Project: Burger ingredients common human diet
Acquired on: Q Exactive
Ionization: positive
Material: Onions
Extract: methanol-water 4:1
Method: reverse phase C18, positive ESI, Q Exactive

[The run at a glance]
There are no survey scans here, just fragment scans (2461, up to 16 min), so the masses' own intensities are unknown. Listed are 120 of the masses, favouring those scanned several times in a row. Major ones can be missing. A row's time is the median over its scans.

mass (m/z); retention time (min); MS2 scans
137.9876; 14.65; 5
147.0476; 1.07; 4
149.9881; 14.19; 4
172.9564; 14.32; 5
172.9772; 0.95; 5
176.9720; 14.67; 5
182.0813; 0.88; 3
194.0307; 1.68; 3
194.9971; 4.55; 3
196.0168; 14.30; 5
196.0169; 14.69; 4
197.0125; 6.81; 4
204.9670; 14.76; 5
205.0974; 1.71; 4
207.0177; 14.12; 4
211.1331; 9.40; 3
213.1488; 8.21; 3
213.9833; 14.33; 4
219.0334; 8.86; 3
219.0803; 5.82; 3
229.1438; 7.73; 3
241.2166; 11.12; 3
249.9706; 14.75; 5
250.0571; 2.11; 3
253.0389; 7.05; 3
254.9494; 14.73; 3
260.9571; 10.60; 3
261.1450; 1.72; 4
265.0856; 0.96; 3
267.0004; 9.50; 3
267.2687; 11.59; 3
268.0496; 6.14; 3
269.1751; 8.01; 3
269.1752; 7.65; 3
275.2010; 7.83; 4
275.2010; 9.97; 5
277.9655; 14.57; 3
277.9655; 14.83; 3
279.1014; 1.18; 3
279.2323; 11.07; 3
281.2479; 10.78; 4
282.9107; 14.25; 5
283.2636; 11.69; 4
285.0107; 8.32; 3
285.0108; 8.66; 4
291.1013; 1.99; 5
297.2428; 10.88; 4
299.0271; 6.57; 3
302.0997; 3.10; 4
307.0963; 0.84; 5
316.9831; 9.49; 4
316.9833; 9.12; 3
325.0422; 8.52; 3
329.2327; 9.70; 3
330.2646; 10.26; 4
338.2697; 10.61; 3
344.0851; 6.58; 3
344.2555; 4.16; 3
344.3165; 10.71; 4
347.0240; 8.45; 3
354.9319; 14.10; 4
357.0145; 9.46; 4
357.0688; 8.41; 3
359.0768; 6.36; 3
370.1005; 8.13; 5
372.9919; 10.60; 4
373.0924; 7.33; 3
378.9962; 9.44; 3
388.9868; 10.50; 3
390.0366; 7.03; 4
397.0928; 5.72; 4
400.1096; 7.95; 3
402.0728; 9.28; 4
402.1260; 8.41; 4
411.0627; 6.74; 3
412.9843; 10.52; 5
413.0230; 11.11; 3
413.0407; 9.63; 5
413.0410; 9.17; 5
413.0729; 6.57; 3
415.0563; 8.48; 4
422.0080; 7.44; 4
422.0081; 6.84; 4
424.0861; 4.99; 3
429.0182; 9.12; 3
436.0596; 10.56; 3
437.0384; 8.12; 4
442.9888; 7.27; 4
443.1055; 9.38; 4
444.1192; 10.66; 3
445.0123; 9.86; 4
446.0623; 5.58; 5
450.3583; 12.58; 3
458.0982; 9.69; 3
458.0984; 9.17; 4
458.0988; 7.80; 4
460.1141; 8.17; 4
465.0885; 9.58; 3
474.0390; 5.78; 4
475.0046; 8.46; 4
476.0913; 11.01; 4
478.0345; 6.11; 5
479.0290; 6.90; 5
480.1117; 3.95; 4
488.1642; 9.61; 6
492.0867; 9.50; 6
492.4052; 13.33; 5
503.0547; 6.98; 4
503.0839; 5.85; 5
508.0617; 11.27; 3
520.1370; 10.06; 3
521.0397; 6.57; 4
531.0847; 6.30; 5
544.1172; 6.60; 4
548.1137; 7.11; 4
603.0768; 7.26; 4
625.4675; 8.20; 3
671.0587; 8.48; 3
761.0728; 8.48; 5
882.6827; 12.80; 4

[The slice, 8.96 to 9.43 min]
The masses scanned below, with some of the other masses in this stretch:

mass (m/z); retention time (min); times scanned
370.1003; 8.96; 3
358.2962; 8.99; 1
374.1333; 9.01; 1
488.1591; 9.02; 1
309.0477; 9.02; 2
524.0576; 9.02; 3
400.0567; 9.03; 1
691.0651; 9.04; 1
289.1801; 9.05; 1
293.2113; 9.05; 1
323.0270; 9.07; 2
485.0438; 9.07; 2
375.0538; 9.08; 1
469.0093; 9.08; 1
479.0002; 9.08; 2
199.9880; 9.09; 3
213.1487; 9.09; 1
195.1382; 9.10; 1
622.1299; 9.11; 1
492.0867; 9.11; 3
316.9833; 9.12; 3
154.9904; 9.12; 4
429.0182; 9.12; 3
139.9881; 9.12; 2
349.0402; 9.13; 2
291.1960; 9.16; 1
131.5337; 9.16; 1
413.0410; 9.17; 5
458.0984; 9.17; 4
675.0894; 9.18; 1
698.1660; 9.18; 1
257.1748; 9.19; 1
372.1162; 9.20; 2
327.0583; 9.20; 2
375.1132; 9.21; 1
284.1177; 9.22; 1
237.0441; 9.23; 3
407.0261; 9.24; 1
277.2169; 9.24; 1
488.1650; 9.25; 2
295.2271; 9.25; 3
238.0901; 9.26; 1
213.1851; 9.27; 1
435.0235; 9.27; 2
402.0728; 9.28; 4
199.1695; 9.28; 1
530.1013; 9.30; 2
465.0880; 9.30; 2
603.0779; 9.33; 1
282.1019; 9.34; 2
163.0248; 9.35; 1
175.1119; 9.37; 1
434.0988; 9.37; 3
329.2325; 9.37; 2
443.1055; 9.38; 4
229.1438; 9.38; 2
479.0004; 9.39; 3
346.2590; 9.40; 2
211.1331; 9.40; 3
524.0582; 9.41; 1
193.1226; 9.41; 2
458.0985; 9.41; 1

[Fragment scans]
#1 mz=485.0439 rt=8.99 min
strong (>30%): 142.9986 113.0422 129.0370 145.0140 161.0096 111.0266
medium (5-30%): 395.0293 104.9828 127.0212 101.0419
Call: Tentative formulas, best first: C17H17N4O9S2+, score 0.09. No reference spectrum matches.

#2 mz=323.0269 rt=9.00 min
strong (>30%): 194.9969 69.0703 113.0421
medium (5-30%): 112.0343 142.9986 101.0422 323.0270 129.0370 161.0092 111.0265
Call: Tentative formulas, best first: C12H11N4O3S2+, score 0.82. If right, neutral C12H10N4O3S2, [M+H]+. If C12H11N4O3S2+: peaks explained: 142.9986 C6H7S2+, 111.0265 C6H7S+. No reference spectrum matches.

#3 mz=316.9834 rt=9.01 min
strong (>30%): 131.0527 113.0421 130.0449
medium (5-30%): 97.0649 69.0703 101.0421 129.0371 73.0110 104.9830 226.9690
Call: Low-mass fragments fit 97.0649 C6H9O+, 69.0703 C5H9+. Tentative formulas, best first: C10H15KO3PS2+, score 0.17. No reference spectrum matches.

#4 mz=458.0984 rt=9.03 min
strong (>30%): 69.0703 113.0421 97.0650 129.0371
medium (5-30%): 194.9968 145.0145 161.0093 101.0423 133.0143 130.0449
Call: Low-mass fragments fit 97.0650 C6H9O+, 69.0703 C5H9+. No confident formula. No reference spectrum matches.

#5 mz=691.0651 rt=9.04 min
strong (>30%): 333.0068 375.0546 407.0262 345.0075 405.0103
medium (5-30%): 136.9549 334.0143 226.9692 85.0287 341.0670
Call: Low-mass fragments fit 85.0287 C4H5O2+. No confident formula. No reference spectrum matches.

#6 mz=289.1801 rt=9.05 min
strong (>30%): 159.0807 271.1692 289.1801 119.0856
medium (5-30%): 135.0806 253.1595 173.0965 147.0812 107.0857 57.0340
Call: The ion is C18H25O3+.
Annotated peaks: 57.0340 C3H5O+; 107.0857 C8H11+; 119.0856 C9H11+; 135.0806 C9H11O+; 147.0812 C10H11O+; 159.0807 C11H11O+; 173.0965 C12H13O+; 253.1595 C18H21O+ loss of 2 H2O; 271.1692 C18H23O2+ loss of H2O; 289.1801 precursor

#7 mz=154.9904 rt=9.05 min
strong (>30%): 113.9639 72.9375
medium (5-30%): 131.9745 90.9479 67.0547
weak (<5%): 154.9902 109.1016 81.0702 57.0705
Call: Likely inorganic or metal-containing ion.

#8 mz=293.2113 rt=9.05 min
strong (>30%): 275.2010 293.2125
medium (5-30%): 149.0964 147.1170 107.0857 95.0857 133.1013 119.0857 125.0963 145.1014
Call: The ion is C18H29O3+. Class: Fatty Acyls.
Annotated peaks: 95.0857 C7H11+; 107.0857 C8H11+; 119.0857 C9H11+; 125.0963 C8H13O+; 133.1013 C10H13+; 145.1014 C11H13+; 147.1170 C11H15+; 149.0964 C10H13O+; 275.2010 C18H27O2+ loss of H2O; 293.2125 precursor

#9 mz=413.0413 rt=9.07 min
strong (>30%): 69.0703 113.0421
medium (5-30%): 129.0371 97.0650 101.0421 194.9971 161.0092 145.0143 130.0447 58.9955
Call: Low-mass fragments fit 97.0650 C6H9O+, 69.0703 C5H9+. No confident formula. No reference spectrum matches.

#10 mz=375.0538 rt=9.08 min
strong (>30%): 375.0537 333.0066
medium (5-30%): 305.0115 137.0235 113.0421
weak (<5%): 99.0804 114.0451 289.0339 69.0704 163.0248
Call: Precursor loses C3H6 to 333.0066. Low-mass fragments fit 99.0804 C6H11O+, 69.0704 C5H9+. No confident formula. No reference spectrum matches.

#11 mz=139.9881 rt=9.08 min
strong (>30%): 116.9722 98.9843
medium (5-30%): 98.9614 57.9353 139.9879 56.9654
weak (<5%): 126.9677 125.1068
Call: Likely inorganic or metal-containing ion.

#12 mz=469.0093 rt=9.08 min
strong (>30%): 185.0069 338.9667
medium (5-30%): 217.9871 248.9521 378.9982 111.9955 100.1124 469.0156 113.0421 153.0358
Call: Low-mass fragments fit 100.1124 C6H14N+. No confident formula. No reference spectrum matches.

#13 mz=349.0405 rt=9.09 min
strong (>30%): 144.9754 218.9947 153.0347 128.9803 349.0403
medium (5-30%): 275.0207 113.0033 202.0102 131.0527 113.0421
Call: Tentative formulas, best first: C12H14N4NaO3S2+, score 0.16. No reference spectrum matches.

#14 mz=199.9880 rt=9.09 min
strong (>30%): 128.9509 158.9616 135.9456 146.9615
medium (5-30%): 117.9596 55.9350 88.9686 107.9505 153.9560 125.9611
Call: Likely inorganic or metal-containing ion.

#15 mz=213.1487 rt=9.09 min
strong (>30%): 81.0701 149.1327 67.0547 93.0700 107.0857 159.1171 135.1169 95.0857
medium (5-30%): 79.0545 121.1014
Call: The ion is C12H21O3+.
Annotated peaks: 67.0547 C5H7+; 79.0545 C6H7+; 81.0701 C6H9+; 93.0700 C7H9+; 95.0857 C7H11+; 107.0857 C8H11+; 121.1014 C9H13+ loss of C3H8O3; 135.1169 C10H15+ loss of C2H6O3; 149.1327 C11H17+ loss of CH2O2 + H2O; 159.1171 C12H15+ loss of 3 H2O

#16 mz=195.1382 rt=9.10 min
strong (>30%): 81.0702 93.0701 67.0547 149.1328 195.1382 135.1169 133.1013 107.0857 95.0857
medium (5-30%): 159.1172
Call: The ion is C12H19O2+.
Annotated peaks: 67.0547 C5H7+; 81.0702 C6H9+; 93.0701 C7H9+; 95.0857 C7H11+; 107.0857 C8H11+ loss of C4H8O2; 133.1013 C10H13+ loss of C2H6O2; 135.1169 C10H15+ loss of C2H4O2; 149.1328 C11H17+ loss of CH2O2; 159.1172 C12H15+ loss of 2 H2O; 195.1382 precursor

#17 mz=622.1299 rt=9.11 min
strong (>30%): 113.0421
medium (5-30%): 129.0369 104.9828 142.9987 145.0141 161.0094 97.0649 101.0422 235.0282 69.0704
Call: Low-mass fragments fit 97.0649 C6H9O+, 69.0704 C5H9+. No confident formula. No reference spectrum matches.

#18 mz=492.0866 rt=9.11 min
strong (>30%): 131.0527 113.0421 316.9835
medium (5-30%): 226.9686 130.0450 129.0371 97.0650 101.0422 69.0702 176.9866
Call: Low-mass fragments fit 97.0650 C6H9O+, 69.0702 C5H9+. No confident formula. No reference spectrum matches.

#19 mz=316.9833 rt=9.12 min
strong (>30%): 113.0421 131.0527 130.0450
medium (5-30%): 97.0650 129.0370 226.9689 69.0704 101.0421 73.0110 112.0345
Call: Low-mass fragments fit 97.0650 C6H9O+, 69.0704 C5H9+. Tentative formulas, best first: C10H15KO3PS2+, score 0.13. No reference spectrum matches.

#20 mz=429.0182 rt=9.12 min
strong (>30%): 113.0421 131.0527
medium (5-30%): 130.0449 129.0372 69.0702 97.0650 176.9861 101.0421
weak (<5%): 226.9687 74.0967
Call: Low-mass fragments fit 97.0650 C6H9O+, 69.0702 C5H9+. Tentative formulas, best first: C14H13N4O8S2+, score 0.18. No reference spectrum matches.

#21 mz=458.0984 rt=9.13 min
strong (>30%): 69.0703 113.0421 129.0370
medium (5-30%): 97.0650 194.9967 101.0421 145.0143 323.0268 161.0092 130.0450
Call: Low-mass fragments fit 97.0650 C6H9O+, 69.0703 C5H9+. No confident formula. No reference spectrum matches.

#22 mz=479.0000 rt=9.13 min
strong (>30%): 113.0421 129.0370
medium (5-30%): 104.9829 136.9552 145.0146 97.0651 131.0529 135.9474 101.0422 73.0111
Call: Low-mass fragments fit 97.0651 C6H9O+. No confident formula. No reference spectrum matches.

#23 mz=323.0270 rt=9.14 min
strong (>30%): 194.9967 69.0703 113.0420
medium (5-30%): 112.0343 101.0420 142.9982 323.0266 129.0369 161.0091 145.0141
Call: Low-mass fragments fit 69.0703 C5H9+. Tentative formulas, best first: C12H11N4O3S2+, score 0.77. If right, neutral C12H10N4O3S2, [M+H]+. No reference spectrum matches.

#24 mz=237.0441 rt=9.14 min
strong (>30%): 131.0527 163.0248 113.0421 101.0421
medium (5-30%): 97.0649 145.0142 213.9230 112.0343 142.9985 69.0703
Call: Tentative composition C9H17OS3+.
Annotated peaks: 69.0703 C5H9+; 97.0649 C6H9O+; 101.0421 C5H9S+; 113.0421 C6H9S+; 131.0527 C6H11OS+; 142.9985 C6H7S2+; 145.0142 C6H9S2+ loss of C3H8OS; 163.0248 C6H11OS2+ loss of C3H6S

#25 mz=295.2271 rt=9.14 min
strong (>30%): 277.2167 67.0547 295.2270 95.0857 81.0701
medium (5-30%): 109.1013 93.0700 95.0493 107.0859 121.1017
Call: The ion is C18H31O3+.
Annotated peaks: 67.0547 C5H7+; 81.0701 C6H9+; 93.0700 C7H9+; 95.0493 C6H7O+; 95.0857 C7H11+; 107.0859 C8H11+; 109.1013 C8H13+; 121.1017 C9H13+; 277.2167 C18H29O2+ loss of H2O; 295.2270 precursor

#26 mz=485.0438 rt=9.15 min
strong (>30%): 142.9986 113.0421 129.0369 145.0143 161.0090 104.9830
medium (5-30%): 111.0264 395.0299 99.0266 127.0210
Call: Tentative formulas, best first: C17H17N4O9S2+, score 0.09. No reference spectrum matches.

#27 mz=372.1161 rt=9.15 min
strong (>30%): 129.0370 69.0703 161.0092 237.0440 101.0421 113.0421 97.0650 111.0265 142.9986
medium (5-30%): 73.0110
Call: Low-mass fragments fit 97.0650 C6H9O+, 69.0703 C5H9+. No confident formula. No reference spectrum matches.

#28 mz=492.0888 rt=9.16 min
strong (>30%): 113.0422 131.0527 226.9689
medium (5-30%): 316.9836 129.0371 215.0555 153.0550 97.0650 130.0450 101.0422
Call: Low-mass fragments fit 153.0550 C8H9O3+, 97.0650 C6H9O+. No confident formula. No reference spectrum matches.

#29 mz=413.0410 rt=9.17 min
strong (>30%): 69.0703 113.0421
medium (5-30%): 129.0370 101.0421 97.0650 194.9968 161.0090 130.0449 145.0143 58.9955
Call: Low-mass fragments fit 97.0650 C6H9O+, 69.0703 C5H9+. No confident formula. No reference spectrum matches.

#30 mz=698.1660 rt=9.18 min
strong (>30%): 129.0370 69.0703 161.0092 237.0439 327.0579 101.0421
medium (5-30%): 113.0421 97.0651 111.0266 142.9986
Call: Low-mass fragments fit 97.0651 C6H9O+, 69.0703 C5H9+. No confident formula. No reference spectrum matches.

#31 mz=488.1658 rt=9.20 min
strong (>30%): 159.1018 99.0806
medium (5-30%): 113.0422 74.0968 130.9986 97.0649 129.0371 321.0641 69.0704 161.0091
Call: Low-mass fragments fit 159.1018 C8H15O3+, 99.0806 C6H11O+, 97.0649 C6H9O+, 74.0968 C4H12N+, 69.0704 C5H9+. No confident formula. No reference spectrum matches.

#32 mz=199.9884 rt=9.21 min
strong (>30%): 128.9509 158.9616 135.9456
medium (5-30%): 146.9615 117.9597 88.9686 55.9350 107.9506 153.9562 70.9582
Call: Likely inorganic or metal-containing ion.

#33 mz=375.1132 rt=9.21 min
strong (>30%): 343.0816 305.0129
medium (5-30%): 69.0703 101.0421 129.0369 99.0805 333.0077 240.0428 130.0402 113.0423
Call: Low-mass fragments fit 130.0402 C7H4N3+, 99.0805 C6H11O+, 69.0703 C5H9+. No confident formula. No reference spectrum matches.

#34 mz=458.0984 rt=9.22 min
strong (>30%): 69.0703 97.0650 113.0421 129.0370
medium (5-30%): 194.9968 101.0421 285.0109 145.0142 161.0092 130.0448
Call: Low-mass fragments fit 97.0650 C6H9O+, 69.0703 C5H9+. No confident formula. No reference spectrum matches.

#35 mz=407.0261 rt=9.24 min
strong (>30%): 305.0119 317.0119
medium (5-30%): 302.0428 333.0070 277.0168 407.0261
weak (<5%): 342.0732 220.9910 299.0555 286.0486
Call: Tentative formulas, best first: C18H15O7S2+, score 0.23; C12H16NaO12S+, score 0.12. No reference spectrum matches.

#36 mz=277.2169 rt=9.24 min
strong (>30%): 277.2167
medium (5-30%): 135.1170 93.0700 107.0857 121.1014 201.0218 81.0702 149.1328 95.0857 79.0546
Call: The ion is C18H29O2+.
Annotated peaks: 79.0546 C6H7+; 81.0702 C6H9+; 93.0700 C7H9+; 95.0857 C7H11+; 107.0857 C8H11+; 121.1014 C9H13+; 135.1170 C10H15+; 149.1328 C11H17+; 277.2167 precursor

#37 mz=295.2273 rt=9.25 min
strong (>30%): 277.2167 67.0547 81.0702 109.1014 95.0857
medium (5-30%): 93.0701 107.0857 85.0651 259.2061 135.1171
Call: The ion is C18H31O3+.
Annotated peaks: 67.0547 C5H7+; 81.0702 C6H9+; 85.0651 C5H9O+; 93.0701 C7H9+; 95.0857 C7H11+; 107.0857 C8H11+; 109.1014 C8H13+; 135.1171 C10H15+; 259.2061 C18H27O+ loss of 2 H2O; 277.2167 C18H29O2+ loss of H2O

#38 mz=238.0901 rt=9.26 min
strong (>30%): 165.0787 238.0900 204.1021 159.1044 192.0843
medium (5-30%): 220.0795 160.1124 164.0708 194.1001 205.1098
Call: The ion is C12H16NO2S+.
Annotated peaks: 159.1044 C11H13N+•; 160.1124 C11H14N+ loss of CH2O2S; 164.0708 C9H10NO2+ loss of C3H6S; 165.0787 C9H11NO2+•; 192.0843 C11H14NS+ loss of CH2O2; 194.1001 C11H16NS+ loss of CO2; 204.1021 C12H14NO2+ loss of H2S; 205.1098 C12H15NO2+•; 220.0795 C12H14NOS+ loss of H2O; 238.0900 precursor

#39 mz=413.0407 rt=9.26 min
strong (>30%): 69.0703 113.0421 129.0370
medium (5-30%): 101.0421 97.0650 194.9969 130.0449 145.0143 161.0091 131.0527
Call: Low-mass fragments fit 97.0650 C6H9O+, 69.0703 C5H9+. Tentative formulas, best first: C14H13N4O9S+, score 0.15. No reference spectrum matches.

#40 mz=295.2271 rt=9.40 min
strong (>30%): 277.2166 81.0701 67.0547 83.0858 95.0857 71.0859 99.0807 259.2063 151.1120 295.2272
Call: The ion is C18H31O3+.
Annotated peaks: 67.0547 C5H7+; 71.0859 C5H11+; 81.0701 C6H9+; 83.0858 C6H11+; 95.0857 C7H11+; 99.0807 C6H11O+; 151.1120 C10H15O+; 259.2063 C18H27O+ loss of 2 H2O; 277.2166 C18H29O2+ loss of H2O; 295.2272 precursor

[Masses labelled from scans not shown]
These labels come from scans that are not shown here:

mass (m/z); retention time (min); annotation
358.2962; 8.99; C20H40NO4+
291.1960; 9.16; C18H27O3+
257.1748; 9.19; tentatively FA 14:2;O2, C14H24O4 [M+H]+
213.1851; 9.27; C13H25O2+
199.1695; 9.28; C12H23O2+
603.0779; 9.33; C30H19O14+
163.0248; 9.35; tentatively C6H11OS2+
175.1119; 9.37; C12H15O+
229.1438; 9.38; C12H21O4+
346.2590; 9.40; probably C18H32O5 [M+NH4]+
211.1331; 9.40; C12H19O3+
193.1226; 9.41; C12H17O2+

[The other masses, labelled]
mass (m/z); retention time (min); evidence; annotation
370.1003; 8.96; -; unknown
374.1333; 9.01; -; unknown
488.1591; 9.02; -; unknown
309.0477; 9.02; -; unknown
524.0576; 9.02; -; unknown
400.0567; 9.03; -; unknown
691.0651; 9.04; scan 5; unknown
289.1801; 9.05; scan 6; C18H25O3+
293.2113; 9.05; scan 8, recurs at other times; C18H29O3+ (perhaps background, or a peak's tail)
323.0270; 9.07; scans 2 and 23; unknown
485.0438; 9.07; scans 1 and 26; unknown
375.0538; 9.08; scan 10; unknown
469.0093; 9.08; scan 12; unknown
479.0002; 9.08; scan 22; unknown
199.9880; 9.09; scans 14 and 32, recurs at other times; probably an inorganic or metal-containing ion (perhaps background, or a peak's tail)
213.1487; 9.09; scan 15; C12H21O3+
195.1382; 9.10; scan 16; C12H19O2+
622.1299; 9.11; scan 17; unknown
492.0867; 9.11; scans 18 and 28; unknown
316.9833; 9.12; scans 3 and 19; unknown
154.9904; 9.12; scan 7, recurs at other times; probably an inorganic or metal-containing ion (perhaps background, or a peak's tail)
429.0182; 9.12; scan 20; unknown
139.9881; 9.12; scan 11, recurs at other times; probably an inorganic or metal-containing ion (perhaps background, or a peak's tail)
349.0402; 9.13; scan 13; unknown
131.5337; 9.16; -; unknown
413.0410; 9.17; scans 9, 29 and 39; unknown
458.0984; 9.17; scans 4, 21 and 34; unknown
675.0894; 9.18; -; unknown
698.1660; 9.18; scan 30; unknown
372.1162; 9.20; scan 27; unknown
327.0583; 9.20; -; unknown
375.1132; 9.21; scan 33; unknown
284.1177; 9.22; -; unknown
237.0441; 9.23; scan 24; tentatively C9H17OS3+
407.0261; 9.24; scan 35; unknown
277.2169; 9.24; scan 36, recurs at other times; C18H29O2+ (perhaps background, or a peak's tail)
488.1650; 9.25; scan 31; unknown
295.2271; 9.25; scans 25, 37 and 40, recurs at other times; C18H31O3+ (perhaps background, or a peak's tail)
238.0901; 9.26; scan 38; C12H16NO2S+
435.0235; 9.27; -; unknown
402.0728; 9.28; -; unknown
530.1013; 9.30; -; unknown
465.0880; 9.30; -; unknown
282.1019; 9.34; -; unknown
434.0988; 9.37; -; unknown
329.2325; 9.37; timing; probably [M+H]+ of the molecule that gives 346.2590 (C18H32O5)
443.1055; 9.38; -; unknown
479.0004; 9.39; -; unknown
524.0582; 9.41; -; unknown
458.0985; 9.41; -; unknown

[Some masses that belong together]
- At 9.40 min, 2 masses probably come from one molecule, C18H32O5: 346.2590 [M+NH4]+ and 329.2325 [M+H]+.